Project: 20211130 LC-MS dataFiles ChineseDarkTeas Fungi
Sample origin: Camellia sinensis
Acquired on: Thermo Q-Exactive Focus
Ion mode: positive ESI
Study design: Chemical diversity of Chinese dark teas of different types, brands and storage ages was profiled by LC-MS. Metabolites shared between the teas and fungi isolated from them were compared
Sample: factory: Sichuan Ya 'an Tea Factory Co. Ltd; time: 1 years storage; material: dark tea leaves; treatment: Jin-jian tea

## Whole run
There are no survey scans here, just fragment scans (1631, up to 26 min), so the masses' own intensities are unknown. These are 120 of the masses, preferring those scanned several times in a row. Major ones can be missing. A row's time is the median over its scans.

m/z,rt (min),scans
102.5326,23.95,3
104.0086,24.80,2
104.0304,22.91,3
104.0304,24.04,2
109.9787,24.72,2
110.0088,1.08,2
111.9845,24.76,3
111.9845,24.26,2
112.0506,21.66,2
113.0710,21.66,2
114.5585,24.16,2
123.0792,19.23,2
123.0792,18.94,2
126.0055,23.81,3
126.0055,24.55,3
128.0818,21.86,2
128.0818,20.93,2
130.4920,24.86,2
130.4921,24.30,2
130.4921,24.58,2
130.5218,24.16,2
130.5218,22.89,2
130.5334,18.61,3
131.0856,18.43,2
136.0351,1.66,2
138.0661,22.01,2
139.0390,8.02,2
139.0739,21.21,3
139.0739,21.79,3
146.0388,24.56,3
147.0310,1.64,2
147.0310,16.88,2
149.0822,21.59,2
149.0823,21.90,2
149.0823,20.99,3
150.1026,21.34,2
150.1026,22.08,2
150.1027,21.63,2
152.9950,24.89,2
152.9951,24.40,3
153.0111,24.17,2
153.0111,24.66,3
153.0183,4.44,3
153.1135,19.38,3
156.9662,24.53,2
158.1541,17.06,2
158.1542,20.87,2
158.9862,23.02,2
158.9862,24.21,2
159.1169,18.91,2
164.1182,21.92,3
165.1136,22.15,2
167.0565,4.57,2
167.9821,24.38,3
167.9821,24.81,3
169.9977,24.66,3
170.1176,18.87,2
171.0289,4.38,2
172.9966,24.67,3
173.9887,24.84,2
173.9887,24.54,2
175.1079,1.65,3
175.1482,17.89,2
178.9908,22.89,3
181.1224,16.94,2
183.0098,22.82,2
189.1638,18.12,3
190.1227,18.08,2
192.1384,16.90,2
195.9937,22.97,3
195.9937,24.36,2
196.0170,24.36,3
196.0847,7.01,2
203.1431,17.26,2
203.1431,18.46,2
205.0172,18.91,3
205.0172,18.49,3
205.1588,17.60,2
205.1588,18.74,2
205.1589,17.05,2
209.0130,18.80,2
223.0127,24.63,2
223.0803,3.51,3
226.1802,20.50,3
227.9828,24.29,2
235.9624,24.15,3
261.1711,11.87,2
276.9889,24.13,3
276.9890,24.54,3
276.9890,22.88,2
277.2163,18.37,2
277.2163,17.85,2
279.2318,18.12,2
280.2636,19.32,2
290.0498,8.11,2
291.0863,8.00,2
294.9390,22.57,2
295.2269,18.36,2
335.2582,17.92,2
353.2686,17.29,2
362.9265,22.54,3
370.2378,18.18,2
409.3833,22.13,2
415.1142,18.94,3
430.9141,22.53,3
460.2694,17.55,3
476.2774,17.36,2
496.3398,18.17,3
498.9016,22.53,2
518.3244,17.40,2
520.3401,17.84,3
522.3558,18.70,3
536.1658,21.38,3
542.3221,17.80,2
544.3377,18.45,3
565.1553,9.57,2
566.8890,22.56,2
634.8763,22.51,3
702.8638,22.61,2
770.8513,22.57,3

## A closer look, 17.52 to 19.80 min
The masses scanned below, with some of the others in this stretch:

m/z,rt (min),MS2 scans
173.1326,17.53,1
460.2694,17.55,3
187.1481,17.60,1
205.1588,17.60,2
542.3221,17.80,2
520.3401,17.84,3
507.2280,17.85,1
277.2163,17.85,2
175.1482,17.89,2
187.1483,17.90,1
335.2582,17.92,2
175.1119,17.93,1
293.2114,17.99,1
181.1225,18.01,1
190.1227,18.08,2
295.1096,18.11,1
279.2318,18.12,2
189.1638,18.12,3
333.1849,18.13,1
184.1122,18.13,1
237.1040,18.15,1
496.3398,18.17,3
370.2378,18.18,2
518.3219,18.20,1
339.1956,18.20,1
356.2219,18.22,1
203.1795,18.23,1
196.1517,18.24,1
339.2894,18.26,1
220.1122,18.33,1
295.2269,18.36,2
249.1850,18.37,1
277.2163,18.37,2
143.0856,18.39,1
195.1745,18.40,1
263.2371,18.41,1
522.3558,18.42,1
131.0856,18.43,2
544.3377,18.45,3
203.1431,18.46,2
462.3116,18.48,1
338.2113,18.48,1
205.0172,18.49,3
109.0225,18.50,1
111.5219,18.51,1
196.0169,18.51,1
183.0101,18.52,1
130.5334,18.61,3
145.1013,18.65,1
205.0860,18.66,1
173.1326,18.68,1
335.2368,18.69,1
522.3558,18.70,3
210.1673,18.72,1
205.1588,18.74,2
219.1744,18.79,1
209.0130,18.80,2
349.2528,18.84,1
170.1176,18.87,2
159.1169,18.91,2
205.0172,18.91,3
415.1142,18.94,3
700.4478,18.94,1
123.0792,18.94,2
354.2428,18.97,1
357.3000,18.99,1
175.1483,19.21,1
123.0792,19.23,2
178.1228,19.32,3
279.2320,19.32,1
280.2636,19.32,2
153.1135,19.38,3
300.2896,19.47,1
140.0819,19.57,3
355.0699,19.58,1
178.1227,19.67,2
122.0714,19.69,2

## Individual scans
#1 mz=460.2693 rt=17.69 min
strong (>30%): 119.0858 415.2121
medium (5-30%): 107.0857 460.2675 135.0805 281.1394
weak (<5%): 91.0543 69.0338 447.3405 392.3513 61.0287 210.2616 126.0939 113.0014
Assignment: Neutral losses: C2H7N to 415.2121. Ranked ion formulas (unconfirmed): C26H38NO6+ 0.82. Assuming C26H38NO6+: peaks explained: 415.2121 C24H31O6+, 281.1394 C15H21O5+, 135.0805 C9H11O+, 119.0858 C9H11+, 107.0857 C8H11+, 91.0543 C7H7+. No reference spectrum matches.

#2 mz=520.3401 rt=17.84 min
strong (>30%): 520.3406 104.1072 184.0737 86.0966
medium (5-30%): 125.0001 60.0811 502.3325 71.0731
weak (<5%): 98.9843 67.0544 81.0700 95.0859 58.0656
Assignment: Level 3: LPC 18:2 | C26H50NO7P | [M+H]+.
Peak formulas, by exact mass:
  60.0811 C3H10N+
  67.0544 C5H7+
  86.0966 C5H12N+
  98.9843 H4O4P+
  104.1072 C5H14NO+
  125.0001 C2H6O4P+
  184.0737 C5H15NO4P+
  520.3406 C26H51NO7P+ (precursor)

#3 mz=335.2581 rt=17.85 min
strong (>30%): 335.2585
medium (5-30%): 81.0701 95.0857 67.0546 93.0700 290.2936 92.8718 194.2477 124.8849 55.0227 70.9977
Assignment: Ion formula probably C21H35O3+. (p = 0.74).
Candidates for C21H34O3 [M+H]+, with the chance of each:
  CC(O)C1(O)CCC2C3=C(CCC21C)C1(C)CCC(O)CC1CC3: 0.09
  CC(O)C1(O)CCC2C3CC=C4CC(O)CCC4(C)C3CCC21C: 0.03
  other: 0.88
Peak formulas, by exact mass:
  67.0546 C5H7+
  81.0701 C6H9+
  93.0700 C7H9+
  95.0857 C7H11+
  335.2585 C21H35O3+ (precursor)

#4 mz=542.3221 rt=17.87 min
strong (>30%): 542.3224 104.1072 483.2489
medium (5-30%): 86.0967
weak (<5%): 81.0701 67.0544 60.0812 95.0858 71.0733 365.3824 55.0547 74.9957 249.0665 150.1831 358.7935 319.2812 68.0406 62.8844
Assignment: Appears at about the same time as scan 2, and the two masses fit one molecule, C26H50NO7P, as [M+H]+ there and [M+Na]+ here. The ion is then C26H50NNaO7P+.
Peak formulas, by exact mass:
  60.0812 C3H10N+
  67.0544 C5H7+
  81.0701 C6H9+
  86.0967 C5H12N+
  95.0858 C7H11+
  104.1072 C5H14NO+
  483.2489 C23H41NaO7P+ (loss of C3H9N)
  542.3224 C26H50NNaO7P+ (precursor)

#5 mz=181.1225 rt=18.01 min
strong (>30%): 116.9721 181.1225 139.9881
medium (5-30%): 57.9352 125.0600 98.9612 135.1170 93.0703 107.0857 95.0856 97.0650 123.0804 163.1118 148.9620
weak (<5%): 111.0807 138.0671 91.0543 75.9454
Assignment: The ion is C11H17O2+. This scan alone may not settle the call. Much of the strong signal is not assigned to this ion.

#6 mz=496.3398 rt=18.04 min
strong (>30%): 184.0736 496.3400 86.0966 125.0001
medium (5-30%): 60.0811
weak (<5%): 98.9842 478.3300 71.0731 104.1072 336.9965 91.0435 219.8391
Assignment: Level 3: LPC 16:0 | C24H50NO7P | [M+H]+. The spectrum gives chain length, not branching or attachment site.
Peak formulas, by exact mass:
  60.0811 C3H10N+
  86.0966 C5H12N+
  125.0001 C2H6O4P+
  184.0736 C5H15NO4P+
  496.3400 C24H51NO7P+ (precursor)

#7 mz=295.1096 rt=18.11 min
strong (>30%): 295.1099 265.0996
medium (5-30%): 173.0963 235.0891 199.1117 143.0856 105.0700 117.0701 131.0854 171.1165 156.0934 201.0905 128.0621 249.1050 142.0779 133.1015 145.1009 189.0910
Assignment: Ion formula probably C16H20ClO3+. (p = 0.71).
Peak formulas, by exact mass:
  105.0700 C8H9+ (loss of C8H11ClO3)
  117.0701 C9H9+ (loss of C7H11ClO3)
  128.0621 C10H8+•
  131.0854 C10H11+ (loss of C6H9ClO3)
  133.1015 C10H13+ (loss of C6H7ClO3)
  142.0779 C11H10+•
  143.0856 C11H11+ (loss of C5H9ClO3)
  145.1009 C11H13+ (loss of C5H7ClO3)
  156.0934 C12H12+•
  171.1165 C13H15+ (loss of C3H5ClO3)
  173.0963 C12H13O+ (loss of C4H7ClO2)
  189.0910 C12H13O2+ (loss of C4H7ClO)
  199.1117 C14H15O+ (loss of C2H5ClO2)
  201.0905 C13H13O2+ (loss of C3H7ClO)
  235.0891 C14H16ClO+ (loss of C2H4O2)
  249.1050 C15H18ClO+ (loss of CH2O2)
  265.0996 C15H18ClO2+ (loss of CH2O)
  295.1099 C16H20ClO3+ (precursor)

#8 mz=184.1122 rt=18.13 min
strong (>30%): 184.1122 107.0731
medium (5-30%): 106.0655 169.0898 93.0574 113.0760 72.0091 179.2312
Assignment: [M+H]+ of C13H13N; a weak lead is 4-methyl-N-phenylaniline, Cc1ccc(Nc2ccccc2)cc1 or something close to it. (p = 0.52). Likely class: Benzene and substituted derivatives.
Peak formulas, by exact mass:
  93.0574 C6H7N+•
  106.0655 C7H8N+ (loss of C6H6)
  107.0731 C7H9N+•
  169.0898 C12H11N+•
  184.1122 C13H14N+ (precursor)

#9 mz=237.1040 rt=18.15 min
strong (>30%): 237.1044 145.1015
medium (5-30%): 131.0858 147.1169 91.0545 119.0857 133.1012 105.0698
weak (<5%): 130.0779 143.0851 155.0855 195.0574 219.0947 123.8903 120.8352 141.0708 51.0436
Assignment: Ranked ion formulas (unconfirmed): C14H18ClO+ 0.65; C13H18O2P+ 0.32. Assuming C14H18ClO+: fragment formulas: 219.0947 C14H16Cl+, 195.0574 C11H12ClO+, 155.0855 C12H11+, 147.1169 C11H15+, 145.1015 C11H13+, 143.0851 C11H11+, 141.0708 C11H9+, 133.1012 C10H13+, 131.0858 C10H11+, 119.0857 C9H11+, 105.0698 C8H9+, 91.0545 C7H7+. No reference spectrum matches.

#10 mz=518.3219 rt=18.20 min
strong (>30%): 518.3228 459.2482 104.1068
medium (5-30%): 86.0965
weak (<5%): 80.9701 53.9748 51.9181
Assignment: Elutes with scan 6, and the two masses fit one molecule, C24H50NO7P, as [M+H]+ there and [M+Na]+ here. Likely the lipid LPC 16:0 (C24H50NO7P, [M+Na]+). (p = 0.71).
Peak formulas, by exact mass:
  86.0965 C5H12N+
  104.1068 C5H14NO+
  459.2482 C21H41NaO7P+ (loss of C3H9N)
  518.3228 C24H50NNaO7P+ (precursor)

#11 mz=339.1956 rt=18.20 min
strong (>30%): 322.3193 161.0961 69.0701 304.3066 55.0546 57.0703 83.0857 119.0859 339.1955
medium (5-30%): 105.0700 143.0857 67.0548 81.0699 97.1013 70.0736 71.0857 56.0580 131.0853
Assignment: The ion is C22H27O3+. Another ion of the same compound would help confirm this. (p = 0.91).
Peak formulas, by exact mass:
  55.0546 C4H7+
  57.0703 C4H9+
  67.0548 C5H7+
  69.0701 C5H9+
  71.0857 C5H11+
  81.0699 C6H9+
  83.0857 C6H11+
  97.1013 C7H13+
  105.0700 C8H9+
  119.0859 C9H11+
  131.0853 C10H11+
  143.0857 C11H11+ (loss of C11H16O3)
  161.0961 C11H13O+ (loss of C11H14O2)
  339.1955 C22H27O3+ (precursor)

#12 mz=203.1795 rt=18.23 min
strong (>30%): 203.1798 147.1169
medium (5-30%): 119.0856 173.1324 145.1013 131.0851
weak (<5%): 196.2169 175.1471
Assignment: Tentatively 2,6-di-tert-butyl-4-methylphenol, Cc1cc(C(C)(C)C)c(O)c(C(C)(C)C)c1 (C15H24O, [M+H-H2O]+). (p = 0.54).
Candidates for C15H24O [M+H-H2O]+, with the chance of each:
  2,6-di-tert-butyl-4-methylphenol, Cc1cc(C(C)(C)C)c(O)c(C(C)(C)C)c1: 0.54
  other: 0.46
Peak formulas, by exact mass:
  119.0856 C9H11+ (loss of C6H12)
  131.0851 C10H11+ (loss of C5H12)
  145.1013 C11H13+ (loss of C4H10)
  147.1169 C11H15+ (loss of C4H8)
  173.1324 C13H17+ (loss of C2H6)
  203.1798 C15H23+ (precursor)

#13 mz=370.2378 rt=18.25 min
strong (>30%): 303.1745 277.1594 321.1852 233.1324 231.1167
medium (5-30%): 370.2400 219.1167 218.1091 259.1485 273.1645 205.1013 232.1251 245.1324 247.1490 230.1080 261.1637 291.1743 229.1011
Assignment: Ion C23H32NO3+, likely [M+NH4]+ of C23H28O3; structure open. (p = 0.84).
Peak formulas, by exact mass:
  259.1485 C20H19+
  261.1637 C20H21+
  273.1645 C21H21+
  277.1594 C20H21O+
  291.1743 C21H23O+
  303.1745 C22H23O+
  321.1852 C22H25O2+
  370.2400 C23H32NO3+ (precursor)

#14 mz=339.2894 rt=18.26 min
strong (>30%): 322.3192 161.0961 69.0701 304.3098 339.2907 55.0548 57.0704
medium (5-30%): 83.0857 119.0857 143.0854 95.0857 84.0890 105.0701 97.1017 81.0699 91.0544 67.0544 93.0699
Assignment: The ion is C21H39O3+. (p = 0.96).
Peak formulas, by exact mass:
  55.0548 C4H7+
  57.0704 C4H9+
  67.0544 C5H7+
  69.0701 C5H9+
  81.0699 C6H9+
  83.0857 C6H11+
  91.0544 C7H7+
  93.0699 C7H9+
  95.0857 C7H11+
  97.1017 C7H13+
  105.0701 C8H9+
  119.0857 C9H11+
  143.0854 C11H11+
  161.0961 C11H13O+
  339.2907 C21H39O3+ (precursor)

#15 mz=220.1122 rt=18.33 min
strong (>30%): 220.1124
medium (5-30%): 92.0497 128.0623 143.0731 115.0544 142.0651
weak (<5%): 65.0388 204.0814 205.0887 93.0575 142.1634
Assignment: Likely N-phenyl-2H-naphthalen-1-imine, C1=Cc2ccccc2C(=Nc2ccccc2)C1 (C16H13N, [M+H]+). (p = 0.72). Likely class: Naphthalenes.
Candidates for C16H13N [M+H]+, with the chance of each:
  N-phenyl-2H-naphthalen-1-imine, C1=Cc2ccccc2C(=Nc2ccccc2)C1: 0.72
  N-phenyl-1H-naphthalen-2-imine, C1=Cc2ccccc2CC1=Nc1ccccc1: 0.06
  other: 0.22
Peak formulas, by exact mass:
  65.0388 C5H5+ (loss of C11H9N)
  92.0497 C6H6N+ (loss of C10H8)
  115.0544 C9H7+ (loss of C7H7N)
  128.0623 C10H8+•
  142.0651 C10H8N+ (piece *N=C1CC=Cc2ccccc21)
  143.0731 C10H9N+•
  204.0814 C15H10N+ (loss of CH4)
  220.1124 C16H14N+ (precursor)

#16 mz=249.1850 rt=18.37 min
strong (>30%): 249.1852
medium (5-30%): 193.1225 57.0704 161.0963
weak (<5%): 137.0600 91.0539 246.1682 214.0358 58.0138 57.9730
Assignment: Likely 3',5'-Bis(tert-butyl)-4'-hydroxyacetophenone, CC(=O)c1cc(C(C)(C)C)c(O)c(C(C)(C)C)c1 (C16H24O2, [M+H]+). (p = 0.73).
Candidates for C16H24O2 [M+H]+, with the chance of each:
  3',5'-Bis(tert-butyl)-4'-hydroxyacetophenone, CC(=O)c1cc(C(C)(C)C)c(O)c(C(C)(C)C)c1: 0.73
  1-(3,5-ditert-butyl-2-hydroxyphenyl)ethanone, CC(=O)c1cc(C(C)(C)C)cc(C(C)(C)C)c1O: 0.03
  7-tert-butyl-2,2,8-trimethyl-3,4-dihydrochromen-6-ol, Cc1c2c(cc(O)c1C(C)(C)C)CCC(C)(C)O2: 0.03
  other: 0.21
Peak formulas, by exact mass:
  57.0704 C4H9+ (piece *C(C)(C)C)
  91.0539 C7H7+ (loss of C9H18O2)
  137.0600 C8H9O2+ (loss of C8H16)
  161.0963 C11H13O+ (loss of C5H12O)
  193.1225 C12H17O2+ (piece *c1cc(C(C)=O)cc(C(C)(C)C)c1O)
  249.1852 C16H25O2+ (precursor)

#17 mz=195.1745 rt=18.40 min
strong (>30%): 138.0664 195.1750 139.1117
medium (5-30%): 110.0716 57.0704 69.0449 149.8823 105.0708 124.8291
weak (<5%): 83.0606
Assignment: Ion C13H23O+, likely [M+H]+ of C13H22O; structure open.

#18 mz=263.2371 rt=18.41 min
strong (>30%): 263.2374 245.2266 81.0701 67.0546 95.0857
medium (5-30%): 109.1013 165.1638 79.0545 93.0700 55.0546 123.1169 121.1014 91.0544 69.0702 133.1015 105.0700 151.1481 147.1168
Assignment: The ion is C18H31O+. (p = 1.00). Likely class: Fatty Acyls.
Peak formulas, by exact mass:
  55.0546 C4H7+
  67.0546 C5H7+ (loss of C13H24O)
  69.0702 C5H9+ (loss of C13H22O)
  79.0545 C6H7+ (loss of C12H24O)
  81.0701 C6H9+ (loss of C12H22O)
  91.0544 C7H7+ (loss of C11H24O)
  93.0700 C7H9+ (loss of C11H22O)
  95.0857 C7H11+ (loss of C11H20O)
  105.0700 C8H9+ (loss of C10H22O)
  109.1013 C8H13+ (loss of C10H18O)
  121.1014 C9H13+ (loss of C9H18O)
  123.1169 C9H15+ (loss of C9H16O)
  133.1015 C10H13+ (loss of C8H18O)
  147.1168 C11H15+ (loss of C7H16O)
  151.1481 C11H19+ (loss of C7H12O)
  165.1638 C12H21+ (loss of C6H10O)
  245.2266 C18H29+ (loss of H2O)
  263.2374 C18H31O+ (precursor)

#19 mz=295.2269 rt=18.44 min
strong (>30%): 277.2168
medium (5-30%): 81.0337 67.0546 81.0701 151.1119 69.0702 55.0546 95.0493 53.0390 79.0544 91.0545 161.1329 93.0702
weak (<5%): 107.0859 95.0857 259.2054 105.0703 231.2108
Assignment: Ion C18H31O3+, likely [M+H]+ of C18H30O3; structure open. This scan alone may not settle the call. (p = 0.89).
Peak formulas, by exact mass:
  53.0390 C4H5+
  55.0546 C4H7+
  67.0546 C5H7+
  69.0702 C5H9+
  79.0544 C6H7+
  81.0337 C5H5O+
  81.0701 C6H9+
  91.0545 C7H7+
  93.0702 C7H9+
  95.0493 C6H7O+
  95.0857 C7H11+
  107.0859 C8H11+ (loss of C10H20O3)
  151.1119 C10H15O+ (loss of C8H16O2)
  161.1329 C12H17+ (loss of C6H14O3)
  259.2054 C18H27O+ (loss of 2 H2O)
  277.2168 C18H29O2+ (loss of H2O)

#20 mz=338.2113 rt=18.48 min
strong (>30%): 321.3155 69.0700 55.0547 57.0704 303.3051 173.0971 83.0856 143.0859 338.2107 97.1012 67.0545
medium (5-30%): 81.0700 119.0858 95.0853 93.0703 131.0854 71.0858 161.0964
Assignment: Low-mass fragments fit 143.0859 C11H11+, 131.0854 C10H11+, 119.0858 C9H11+, 97.1012 C7H13+, 95.0853 C7H11+, 93.0703 C7H9+, 83.0856 C6H11+, 81.0700 C6H9+, 71.0858 C5H11+, 69.0700 C5H9+, 67.0545 C5H7+, 57.0704 C4H9+, 55.0547 C4H7+. No formula scored well. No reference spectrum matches.

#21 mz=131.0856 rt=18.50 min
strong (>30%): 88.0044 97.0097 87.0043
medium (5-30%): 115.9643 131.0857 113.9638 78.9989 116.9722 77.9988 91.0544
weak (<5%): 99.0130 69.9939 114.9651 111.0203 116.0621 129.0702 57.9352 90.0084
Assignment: Ion formula probably C10H11+. Much of the strong signal is not assigned to this ion.

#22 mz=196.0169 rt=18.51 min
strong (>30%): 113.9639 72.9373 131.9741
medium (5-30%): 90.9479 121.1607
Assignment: Likely inorganic or metal-containing ion. (p = 0.80)

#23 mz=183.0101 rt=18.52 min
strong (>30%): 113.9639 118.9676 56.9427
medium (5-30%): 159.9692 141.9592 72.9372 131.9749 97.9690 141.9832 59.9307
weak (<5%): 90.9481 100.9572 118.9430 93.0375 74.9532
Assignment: Likely inorganic or metal-containing ion. (p = 0.80)

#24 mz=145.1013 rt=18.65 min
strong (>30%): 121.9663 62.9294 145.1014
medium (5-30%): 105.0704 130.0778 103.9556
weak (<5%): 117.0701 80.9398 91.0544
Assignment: The ion is C11H13+. Possibly formed in the source. Much of the strong signal is not assigned to this ion.

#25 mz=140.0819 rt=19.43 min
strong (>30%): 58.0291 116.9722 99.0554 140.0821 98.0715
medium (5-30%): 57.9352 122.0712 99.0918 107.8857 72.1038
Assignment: The ion is C6H10N3O+. (p = 1.00).
Peak formulas, by exact mass:
  58.0291 C2H4NO+ (loss of C4H6N2)
  98.0715 C4H8N3+ (loss of C2H2O)
  99.0554 C4H7N2O+ (loss of C2H3N)
  122.0712 C6H8N3+ (loss of H2O)
  140.0821 C6H10N3O+ (precursor)

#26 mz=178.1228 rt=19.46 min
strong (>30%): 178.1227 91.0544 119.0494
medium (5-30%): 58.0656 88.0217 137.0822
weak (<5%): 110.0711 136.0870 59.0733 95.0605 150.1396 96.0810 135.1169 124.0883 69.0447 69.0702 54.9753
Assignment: The ion is C11H16NO+. (p = 1.00).
Candidates for C11H16NO [M]+, with the chance of each:
  trimethyl(phenacyl)azanium, C[N+](C)(C)CC(=O)c1ccccc1: 0.45
  (4-formylphenyl)methyl-trimethylazanium, C[N+](C)(C)Cc1ccc(C=O)cc1: 0.07
  trimethyl-(2-oxo-1-phenylethyl)azanium, C[N+](C)(C)C(C=O)c1ccccc1: 0.04
  other: 0.44
Peak formulas, by exact mass:
  58.0656 C3H8N+ (loss of C8H8O)
  91.0544 C7H7+ (loss of C4H9NO)
  119.0494 C8H7O+ (loss of C3H9N)
  178.1227 C11H16NO+ (precursor)

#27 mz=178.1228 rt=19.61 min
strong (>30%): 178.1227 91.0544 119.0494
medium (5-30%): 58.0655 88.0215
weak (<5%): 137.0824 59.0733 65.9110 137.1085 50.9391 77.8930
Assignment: The ion is C11H16NO+. (p = 1.00).
Candidates for C11H16NO [M]+, with the chance of each:
  trimethyl(phenacyl)azanium, C[N+](C)(C)CC(=O)c1ccccc1: 0.45
  (4-formylphenyl)methyl-trimethylazanium, C[N+](C)(C)Cc1ccc(C=O)cc1: 0.07
  trimethyl-(2-oxo-1-phenylethyl)azanium, C[N+](C)(C)C(C=O)c1ccccc1: 0.04
  other: 0.44
Peak formulas, by exact mass:
  58.0655 C3H8N+ (loss of C8H8O)
  91.0544 C7H7+ (loss of C4H9NO)
  119.0494 C8H7O+ (loss of C3H9N)
  178.1227 C11H16NO+ (precursor)

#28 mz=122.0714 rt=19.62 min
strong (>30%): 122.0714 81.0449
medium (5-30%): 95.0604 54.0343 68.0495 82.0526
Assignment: The ion is C6H8N3+. (p = 1.00).
Peak formulas, by exact mass:
  54.0343 C3H4N+ (loss of C3H4N2)
  68.0495 C4H6N+ (loss of C2H2N2)
  81.0449 C4H5N2+ (loss of C2H3N)
  95.0604 C5H7N2+ (loss of HCN)
  122.0714 C6H8N3+ (precursor)

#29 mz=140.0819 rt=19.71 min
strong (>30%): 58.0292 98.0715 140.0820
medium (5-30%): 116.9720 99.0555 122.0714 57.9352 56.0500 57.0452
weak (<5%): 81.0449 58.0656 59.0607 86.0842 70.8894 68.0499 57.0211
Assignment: Ion C6H10N3O+, likely [M+H]+ of C6H9N3O; structure open. (p = 0.88).
Candidates for C6H9N3O [M+H]+, with the chance of each:
  2-methoxy-4,6-dimethyl-1,3,5-triazine, COc1nc(C)nc(C)n1: 0.15
  other: 0.85
Peak formulas, by exact mass:
  56.0500 C3H6N+ (loss of C3H4N2O)
  57.0452 C2H5N2+ (loss of C4H5NO)
  58.0292 C2H4NO+ (loss of C4H6N2)
  81.0449 C4H5N2+ (loss of C2H5NO)
  98.0715 C4H8N3+ (loss of C2H2O)
  99.0555 C4H7N2O+ (loss of C2H3N)
  122.0714 C6H8N3+ (loss of H2O)
  140.0820 C6H10N3O+ (precursor)

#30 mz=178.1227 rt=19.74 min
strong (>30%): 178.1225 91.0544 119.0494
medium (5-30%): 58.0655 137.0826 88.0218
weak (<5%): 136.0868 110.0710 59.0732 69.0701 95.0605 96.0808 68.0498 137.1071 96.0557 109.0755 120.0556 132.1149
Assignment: The ion is C11H16NO+. (p = 1.00).
Candidates for C11H16NO [M]+, with the chance of each:
  trimethyl(phenacyl)azanium, C[N+](C)(C)CC(=O)c1ccccc1: 0.45
  (4-formylphenyl)methyl-trimethylazanium, C[N+](C)(C)Cc1ccc(C=O)cc1: 0.07
  trimethyl-(2-oxo-1-phenylethyl)azanium, C[N+](C)(C)C(C=O)c1ccccc1: 0.04
  other: 0.44
Peak formulas, by exact mass:
  58.0655 C3H8N+ (loss of C8H8O)
  91.0544 C7H7+ (loss of C4H9NO)
  119.0494 C8H7O+ (loss of C3H9N)
  178.1225 C11H16NO+ (precursor)

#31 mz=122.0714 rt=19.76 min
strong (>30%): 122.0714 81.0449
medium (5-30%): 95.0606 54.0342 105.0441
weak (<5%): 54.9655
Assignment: The ion is C6H8N3+. (p = 1.00).
Peak formulas, by exact mass:
  54.0342 C3H4N+ (loss of C3H4N2)
  81.0449 C4H5N2+ (loss of C2H3N)
  95.0606 C5H7N2+ (loss of HCN)
  105.0441 C6H5N2+ (loss of NH3)
  122.0714 C6H8N3+ (precursor)

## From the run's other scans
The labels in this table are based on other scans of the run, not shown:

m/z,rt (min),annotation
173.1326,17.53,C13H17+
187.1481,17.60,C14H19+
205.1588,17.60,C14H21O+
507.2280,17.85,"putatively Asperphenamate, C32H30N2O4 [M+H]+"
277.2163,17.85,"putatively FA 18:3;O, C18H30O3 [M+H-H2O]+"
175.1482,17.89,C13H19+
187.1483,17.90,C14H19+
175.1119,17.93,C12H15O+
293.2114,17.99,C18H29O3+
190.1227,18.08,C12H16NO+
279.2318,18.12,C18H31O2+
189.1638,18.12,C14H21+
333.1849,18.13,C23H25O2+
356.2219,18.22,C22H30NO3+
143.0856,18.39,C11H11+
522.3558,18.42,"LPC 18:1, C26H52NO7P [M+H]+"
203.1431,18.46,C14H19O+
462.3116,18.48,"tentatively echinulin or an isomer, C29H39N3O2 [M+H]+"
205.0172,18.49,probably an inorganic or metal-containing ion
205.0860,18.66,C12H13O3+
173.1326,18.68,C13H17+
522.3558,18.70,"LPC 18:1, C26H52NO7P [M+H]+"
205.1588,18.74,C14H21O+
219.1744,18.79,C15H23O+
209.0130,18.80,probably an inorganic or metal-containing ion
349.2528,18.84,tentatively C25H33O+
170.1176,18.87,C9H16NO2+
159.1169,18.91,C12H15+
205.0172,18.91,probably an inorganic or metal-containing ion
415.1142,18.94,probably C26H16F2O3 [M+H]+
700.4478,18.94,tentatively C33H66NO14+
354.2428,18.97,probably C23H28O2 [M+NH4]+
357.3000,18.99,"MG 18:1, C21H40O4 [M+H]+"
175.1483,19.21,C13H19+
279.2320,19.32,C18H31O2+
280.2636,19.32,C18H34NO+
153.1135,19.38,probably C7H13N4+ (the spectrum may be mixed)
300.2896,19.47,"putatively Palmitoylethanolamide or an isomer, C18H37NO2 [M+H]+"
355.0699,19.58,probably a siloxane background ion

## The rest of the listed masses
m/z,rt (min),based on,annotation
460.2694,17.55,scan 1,unlabelled
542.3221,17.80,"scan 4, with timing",probably [M+Na]+ of the molecule that gives 520.3401 (LPC 18:2)
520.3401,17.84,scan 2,"LPC 18:2, C26H50NO7P [M+H]+"
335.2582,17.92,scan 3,tentatively C21H35O3+
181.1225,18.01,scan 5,probably C11H17O2+ (the spectrum may be mixed)
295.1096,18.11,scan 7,tentatively C16H20ClO3+
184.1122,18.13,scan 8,"tentatively 4-methyl-N-phenylaniline or an isomer, C13H13N [M+H]+, usually a lab contaminant"
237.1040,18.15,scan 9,unlabelled
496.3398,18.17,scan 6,"LPC 16:0, C24H50NO7P [M+H]+"
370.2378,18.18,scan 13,probably C23H28O3 [M+NH4]+
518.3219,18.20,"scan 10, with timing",probably [M+Na]+ of the molecule that gives 496.3398 (LPC 16:0)
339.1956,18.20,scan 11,probably C22H27O3+
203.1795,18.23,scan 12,"tentatively 2,6-di-tert-butyl-4-methylphenol, C15H24O [M+H-H2O]+, usually a lab contaminant"
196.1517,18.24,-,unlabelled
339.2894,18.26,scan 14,C21H39O3+
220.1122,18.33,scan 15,"likely N-phenyl-2H-naphthalen-1-imine, C16H13N [M+H]+"
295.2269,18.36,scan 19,probably C18H30O3 [M+H]+
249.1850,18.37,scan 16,"likely 3',5'-Bis(tert-butyl)-4'-hydroxyacetophenone, C16H24O2 [M+H]+, usually a lab contaminant"
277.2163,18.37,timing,probably [M+H-H2O]+ of the molecule that gives 295.2269 (C18H30O3)
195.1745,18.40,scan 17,probably C13H22O [M+H]+
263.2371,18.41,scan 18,C18H31O+
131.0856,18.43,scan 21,tentatively C10H11+ (the spectrum may be mixed)
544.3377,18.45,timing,probably [M+Na]+ of the molecule that gives 522.3558 (LPC 18:1)
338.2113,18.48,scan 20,unlabelled
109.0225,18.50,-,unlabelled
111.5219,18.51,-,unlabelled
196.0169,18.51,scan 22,probably an inorganic or metal-containing ion
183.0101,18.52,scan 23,probably an inorganic or metal-containing ion
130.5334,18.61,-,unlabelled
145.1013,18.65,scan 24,probably C11H13+ (the spectrum may be mixed)
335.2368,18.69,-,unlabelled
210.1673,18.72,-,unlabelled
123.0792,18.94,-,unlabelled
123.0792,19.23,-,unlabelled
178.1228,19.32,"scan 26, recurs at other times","C11H16NO+ (perhaps background, or a peak's tail)"
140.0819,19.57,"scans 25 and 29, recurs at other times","probably C6H9N3O [M+H]+ (perhaps background, or a peak's tail)"
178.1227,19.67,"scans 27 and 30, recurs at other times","C11H16NO+ (perhaps background, or a peak's tail)"
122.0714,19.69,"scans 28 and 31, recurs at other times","C6H8N3+ (perhaps background, or a peak's tail)"

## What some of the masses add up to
- At 17.84 min, 2 masses probably come from one molecule, LPC 18:2 (C26H50NO7P): 520.3401 [M+H]+ and 542.3221 [M+Na]+.
- At 18.17 min, 2 masses probably come from one molecule, LPC 16:0 (C24H50NO7P): 496.3398 [M+H]+ and 518.3219 [M+Na]+.
- At 18.36 min, 2 masses probably come from one molecule, C18H30O3: 295.2269 [M+H]+ and 277.2163 [M+H-H2O]+.
- At 18.42 min, 2 masses probably come from one molecule, LPC 18:1 (C26H52NO7P): 522.3558 [M+H]+ and 544.3377 [M+Na]+.